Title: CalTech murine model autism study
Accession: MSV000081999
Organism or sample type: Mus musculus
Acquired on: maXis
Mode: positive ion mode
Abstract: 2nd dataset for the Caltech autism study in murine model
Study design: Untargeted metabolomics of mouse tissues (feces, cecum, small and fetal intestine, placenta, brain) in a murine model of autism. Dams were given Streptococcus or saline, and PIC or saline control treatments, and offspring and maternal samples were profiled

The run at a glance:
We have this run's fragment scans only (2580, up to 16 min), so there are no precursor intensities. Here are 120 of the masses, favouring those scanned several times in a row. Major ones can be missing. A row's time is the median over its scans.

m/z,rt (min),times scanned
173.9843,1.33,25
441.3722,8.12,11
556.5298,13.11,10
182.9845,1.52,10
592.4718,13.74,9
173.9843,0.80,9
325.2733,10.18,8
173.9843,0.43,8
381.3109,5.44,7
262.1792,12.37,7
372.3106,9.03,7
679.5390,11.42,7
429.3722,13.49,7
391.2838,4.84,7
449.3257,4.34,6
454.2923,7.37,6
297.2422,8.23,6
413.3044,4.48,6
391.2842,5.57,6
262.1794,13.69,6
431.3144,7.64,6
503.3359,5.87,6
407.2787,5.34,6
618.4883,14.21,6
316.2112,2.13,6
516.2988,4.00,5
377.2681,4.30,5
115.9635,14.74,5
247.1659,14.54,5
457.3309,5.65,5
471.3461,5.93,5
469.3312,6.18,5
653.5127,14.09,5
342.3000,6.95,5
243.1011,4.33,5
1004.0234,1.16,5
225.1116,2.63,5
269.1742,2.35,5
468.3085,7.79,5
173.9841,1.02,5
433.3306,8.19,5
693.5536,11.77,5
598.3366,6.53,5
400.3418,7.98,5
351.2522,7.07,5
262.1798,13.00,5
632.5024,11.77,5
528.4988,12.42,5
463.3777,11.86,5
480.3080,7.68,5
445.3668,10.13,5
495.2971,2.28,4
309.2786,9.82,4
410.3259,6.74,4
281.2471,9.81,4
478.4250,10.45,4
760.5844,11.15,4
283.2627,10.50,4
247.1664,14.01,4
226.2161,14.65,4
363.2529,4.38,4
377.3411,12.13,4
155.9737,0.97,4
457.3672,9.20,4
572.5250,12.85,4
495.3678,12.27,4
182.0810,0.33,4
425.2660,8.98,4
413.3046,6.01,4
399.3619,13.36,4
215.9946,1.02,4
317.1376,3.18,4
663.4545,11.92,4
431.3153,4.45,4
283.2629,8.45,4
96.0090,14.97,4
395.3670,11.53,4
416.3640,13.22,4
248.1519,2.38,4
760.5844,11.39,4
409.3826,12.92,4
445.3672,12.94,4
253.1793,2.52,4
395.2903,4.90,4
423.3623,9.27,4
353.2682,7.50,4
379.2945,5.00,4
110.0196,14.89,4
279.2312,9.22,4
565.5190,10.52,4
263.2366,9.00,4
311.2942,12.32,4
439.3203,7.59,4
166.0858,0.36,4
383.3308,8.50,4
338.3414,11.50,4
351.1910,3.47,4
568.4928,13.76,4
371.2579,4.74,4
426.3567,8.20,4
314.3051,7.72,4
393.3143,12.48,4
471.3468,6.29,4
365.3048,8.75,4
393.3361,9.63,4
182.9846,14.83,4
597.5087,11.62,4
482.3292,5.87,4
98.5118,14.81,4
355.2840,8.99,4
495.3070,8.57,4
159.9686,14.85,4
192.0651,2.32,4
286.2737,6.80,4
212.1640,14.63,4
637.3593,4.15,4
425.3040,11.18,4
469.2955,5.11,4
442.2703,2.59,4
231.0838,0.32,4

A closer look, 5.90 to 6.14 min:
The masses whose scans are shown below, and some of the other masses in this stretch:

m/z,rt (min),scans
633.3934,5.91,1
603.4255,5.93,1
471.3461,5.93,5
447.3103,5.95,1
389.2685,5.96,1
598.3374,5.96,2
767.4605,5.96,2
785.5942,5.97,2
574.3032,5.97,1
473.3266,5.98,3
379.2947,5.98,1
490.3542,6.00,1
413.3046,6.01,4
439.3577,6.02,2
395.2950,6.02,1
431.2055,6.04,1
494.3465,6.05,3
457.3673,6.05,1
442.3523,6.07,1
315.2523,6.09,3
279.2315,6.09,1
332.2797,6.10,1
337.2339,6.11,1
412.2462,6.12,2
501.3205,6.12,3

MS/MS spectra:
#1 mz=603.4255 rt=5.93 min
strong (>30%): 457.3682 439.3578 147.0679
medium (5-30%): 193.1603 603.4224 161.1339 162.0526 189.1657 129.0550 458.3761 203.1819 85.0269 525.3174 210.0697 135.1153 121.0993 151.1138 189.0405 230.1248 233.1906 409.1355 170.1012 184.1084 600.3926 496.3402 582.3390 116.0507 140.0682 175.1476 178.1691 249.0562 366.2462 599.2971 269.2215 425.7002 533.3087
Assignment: Tentative composition C36H59O7+. Much of the strong signal is not assigned to this ion.

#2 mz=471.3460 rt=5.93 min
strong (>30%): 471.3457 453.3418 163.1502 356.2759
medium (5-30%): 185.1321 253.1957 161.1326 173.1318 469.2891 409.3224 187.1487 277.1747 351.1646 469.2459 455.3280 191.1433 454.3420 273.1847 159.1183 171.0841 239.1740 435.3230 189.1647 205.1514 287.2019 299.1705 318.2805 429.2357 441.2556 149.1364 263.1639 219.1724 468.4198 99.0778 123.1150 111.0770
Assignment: Ion formula C30H47O4+; adduct and structure open.

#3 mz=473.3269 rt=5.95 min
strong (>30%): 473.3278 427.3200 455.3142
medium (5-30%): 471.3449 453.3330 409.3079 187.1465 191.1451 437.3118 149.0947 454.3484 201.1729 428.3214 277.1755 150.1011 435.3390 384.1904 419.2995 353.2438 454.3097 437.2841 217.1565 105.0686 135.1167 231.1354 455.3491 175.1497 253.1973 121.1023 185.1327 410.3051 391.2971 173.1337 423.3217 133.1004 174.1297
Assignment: Losses from the precursor: CH2O2 to 427.3200. By mass alone: 135.1167 C10H15+, 133.1004 C10H13+. No confident formula. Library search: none.

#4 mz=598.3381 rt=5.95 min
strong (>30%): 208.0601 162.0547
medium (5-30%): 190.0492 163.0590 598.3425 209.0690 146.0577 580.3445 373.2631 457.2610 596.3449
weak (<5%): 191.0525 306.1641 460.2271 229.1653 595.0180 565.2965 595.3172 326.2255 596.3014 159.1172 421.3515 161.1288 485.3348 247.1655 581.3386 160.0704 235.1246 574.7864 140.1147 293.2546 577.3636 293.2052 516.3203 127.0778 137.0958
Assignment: Tentative composition C34H48NO8+. A better scan would help confirm this. (p = 0.72).
Peaks:
- 598.3425: C34H48NO8+ precursor
- 208.0601: C10H10NO4+
- 190.0492: C10H8NO3+
- 162.0547: C9H8NO2+

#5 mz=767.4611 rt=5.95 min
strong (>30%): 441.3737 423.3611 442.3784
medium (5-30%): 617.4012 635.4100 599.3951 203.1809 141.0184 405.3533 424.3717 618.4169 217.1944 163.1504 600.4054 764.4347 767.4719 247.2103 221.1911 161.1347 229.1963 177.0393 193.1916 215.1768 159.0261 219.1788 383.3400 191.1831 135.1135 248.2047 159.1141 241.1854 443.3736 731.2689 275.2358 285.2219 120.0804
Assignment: By mass alone: 141.0184 C6H5O4+, 120.0804 C8H10N+. No confident formula. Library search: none.

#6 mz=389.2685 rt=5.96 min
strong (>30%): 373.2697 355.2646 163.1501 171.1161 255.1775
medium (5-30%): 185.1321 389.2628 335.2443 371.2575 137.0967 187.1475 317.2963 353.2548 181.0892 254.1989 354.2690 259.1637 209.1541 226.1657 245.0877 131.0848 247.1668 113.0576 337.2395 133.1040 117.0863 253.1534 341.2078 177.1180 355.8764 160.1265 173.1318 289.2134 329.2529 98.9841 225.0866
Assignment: Tentative composition C24H37O4+. Much of the strong signal is not assigned to this ion.

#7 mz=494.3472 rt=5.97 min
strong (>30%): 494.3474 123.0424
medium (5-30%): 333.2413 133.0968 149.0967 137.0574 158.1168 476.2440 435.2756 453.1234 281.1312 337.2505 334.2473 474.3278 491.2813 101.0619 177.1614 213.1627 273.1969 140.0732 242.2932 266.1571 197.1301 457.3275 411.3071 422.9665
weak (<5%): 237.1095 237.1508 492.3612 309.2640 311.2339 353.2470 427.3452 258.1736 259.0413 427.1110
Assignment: Tentative composition C28H48NO6+. A better scan would help confirm this.

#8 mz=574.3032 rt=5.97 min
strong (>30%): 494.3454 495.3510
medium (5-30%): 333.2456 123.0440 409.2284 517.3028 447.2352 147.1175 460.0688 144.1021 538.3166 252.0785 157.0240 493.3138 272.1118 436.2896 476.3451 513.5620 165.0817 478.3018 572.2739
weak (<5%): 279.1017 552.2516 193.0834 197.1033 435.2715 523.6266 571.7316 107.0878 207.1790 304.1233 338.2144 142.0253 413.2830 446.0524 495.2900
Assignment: Losses from the precursor: SO3 to 494.3454. By mass alone: 144.1021 C7H14NO2+, 123.0440 C7H7O2+. No confident formula. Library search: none.

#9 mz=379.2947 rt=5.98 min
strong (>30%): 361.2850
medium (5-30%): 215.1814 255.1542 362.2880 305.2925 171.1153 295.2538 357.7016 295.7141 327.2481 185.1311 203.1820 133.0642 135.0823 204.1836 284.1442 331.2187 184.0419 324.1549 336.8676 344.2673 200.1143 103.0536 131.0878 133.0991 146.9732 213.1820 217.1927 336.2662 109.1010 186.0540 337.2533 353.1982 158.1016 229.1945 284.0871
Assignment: Ion C22H39N2O3+, likely [M+H]+ of C22H38N2O3; structure open.

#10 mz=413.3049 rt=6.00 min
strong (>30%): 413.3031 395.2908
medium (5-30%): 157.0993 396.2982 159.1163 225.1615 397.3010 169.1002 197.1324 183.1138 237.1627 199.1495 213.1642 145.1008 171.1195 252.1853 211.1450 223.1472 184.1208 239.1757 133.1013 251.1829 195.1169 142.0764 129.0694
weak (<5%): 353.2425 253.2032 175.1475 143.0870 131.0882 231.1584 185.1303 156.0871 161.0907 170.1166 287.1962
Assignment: Ion formula C27H41O3+; adduct and structure open.

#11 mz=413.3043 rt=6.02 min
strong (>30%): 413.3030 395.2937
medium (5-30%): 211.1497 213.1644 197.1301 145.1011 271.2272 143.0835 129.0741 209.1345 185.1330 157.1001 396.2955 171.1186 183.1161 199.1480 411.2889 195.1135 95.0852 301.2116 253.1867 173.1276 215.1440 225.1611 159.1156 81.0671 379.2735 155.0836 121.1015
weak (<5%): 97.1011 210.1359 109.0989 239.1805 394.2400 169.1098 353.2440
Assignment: Ion formula C27H41O3+; adduct and structure open.

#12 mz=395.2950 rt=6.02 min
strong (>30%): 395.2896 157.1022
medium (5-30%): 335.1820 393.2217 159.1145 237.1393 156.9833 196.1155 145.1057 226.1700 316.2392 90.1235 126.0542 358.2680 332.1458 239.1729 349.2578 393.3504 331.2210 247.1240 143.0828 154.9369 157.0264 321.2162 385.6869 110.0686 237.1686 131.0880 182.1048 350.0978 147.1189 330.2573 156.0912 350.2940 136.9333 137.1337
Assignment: By mass alone: 126.0542 C6H8NO2+. No confident formula. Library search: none.

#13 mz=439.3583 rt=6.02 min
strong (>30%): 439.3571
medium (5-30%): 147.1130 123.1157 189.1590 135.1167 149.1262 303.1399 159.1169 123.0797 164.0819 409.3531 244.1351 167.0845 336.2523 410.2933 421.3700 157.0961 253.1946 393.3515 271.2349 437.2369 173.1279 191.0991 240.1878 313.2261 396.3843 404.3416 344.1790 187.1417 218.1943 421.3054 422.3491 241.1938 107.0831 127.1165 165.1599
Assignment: Tentative composition C30H47O2+. A better scan would help confirm this.

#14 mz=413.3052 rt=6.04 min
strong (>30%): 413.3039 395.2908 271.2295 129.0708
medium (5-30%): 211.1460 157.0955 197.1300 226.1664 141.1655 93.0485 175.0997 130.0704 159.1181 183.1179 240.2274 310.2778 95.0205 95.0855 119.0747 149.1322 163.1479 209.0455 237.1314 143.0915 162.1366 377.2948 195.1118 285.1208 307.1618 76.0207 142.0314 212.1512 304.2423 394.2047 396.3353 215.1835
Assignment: Ion formula C27H41O3+; adduct and structure open. A better scan would help confirm this.

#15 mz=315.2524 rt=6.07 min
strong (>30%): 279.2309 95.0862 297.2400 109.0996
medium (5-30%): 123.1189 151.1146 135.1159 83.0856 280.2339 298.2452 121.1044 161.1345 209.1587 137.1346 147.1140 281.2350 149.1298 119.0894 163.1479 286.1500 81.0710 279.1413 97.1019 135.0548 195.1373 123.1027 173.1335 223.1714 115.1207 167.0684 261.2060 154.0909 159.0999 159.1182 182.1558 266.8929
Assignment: Ion formula C18H35O4+; adduct and structure open. A better scan would help confirm this.

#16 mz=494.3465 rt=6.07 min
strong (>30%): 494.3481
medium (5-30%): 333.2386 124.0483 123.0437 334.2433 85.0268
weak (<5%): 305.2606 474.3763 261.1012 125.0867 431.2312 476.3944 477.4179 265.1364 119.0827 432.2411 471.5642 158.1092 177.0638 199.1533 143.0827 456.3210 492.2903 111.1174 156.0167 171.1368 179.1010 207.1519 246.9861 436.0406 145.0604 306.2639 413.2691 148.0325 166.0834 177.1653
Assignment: Tentative composition C28H48NO6+. A better scan would help confirm this.

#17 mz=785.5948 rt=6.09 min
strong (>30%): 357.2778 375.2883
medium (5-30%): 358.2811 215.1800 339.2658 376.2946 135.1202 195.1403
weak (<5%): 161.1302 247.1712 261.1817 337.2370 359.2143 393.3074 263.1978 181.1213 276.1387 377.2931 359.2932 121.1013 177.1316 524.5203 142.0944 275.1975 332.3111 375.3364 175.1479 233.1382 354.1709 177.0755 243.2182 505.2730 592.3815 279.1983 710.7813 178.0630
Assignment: Tentative composition C48H81O8+. A better scan would help confirm this. (p = 0.87).
Peaks:
- 375.2883: C24H39O3+
- 357.2778: C24H37O2+
- 337.2370: C20H33O4+

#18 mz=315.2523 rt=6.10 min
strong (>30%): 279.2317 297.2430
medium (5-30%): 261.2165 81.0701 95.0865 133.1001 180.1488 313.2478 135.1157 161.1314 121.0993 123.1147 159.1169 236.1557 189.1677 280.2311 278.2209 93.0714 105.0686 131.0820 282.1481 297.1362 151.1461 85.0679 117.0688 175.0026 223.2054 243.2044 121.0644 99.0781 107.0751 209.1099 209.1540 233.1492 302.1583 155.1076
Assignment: Ion formula C18H35O4+; adduct and structure open. A better scan would help confirm this.

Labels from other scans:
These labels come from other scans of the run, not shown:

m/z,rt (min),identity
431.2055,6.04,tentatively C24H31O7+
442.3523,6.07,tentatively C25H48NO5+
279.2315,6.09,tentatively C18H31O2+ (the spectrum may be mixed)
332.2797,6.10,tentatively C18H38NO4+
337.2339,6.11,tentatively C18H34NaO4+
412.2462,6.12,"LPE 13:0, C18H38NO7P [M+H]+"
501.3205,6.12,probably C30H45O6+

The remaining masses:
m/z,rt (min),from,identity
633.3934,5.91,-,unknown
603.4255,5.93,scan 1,tentatively C36H59O7+ (the spectrum may be mixed)
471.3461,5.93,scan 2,probably C30H47O4+
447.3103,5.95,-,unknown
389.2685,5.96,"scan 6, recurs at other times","tentatively C24H37O4+ (the spectrum may be mixed) (perhaps background, or a peak's tail)"
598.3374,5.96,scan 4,tentatively C34H48NO8+
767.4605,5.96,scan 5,unknown
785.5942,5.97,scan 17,tentatively C48H81O8+
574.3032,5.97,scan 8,unknown
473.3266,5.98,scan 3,unknown
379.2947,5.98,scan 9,probably C22H38N2O3 [M+H]+
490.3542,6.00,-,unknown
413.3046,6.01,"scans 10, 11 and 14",probably C27H41O3+
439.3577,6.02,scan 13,tentatively C30H47O2+
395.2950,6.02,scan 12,unknown
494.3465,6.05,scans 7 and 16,tentatively C28H48NO6+
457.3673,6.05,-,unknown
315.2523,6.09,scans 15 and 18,probably C18H35O4+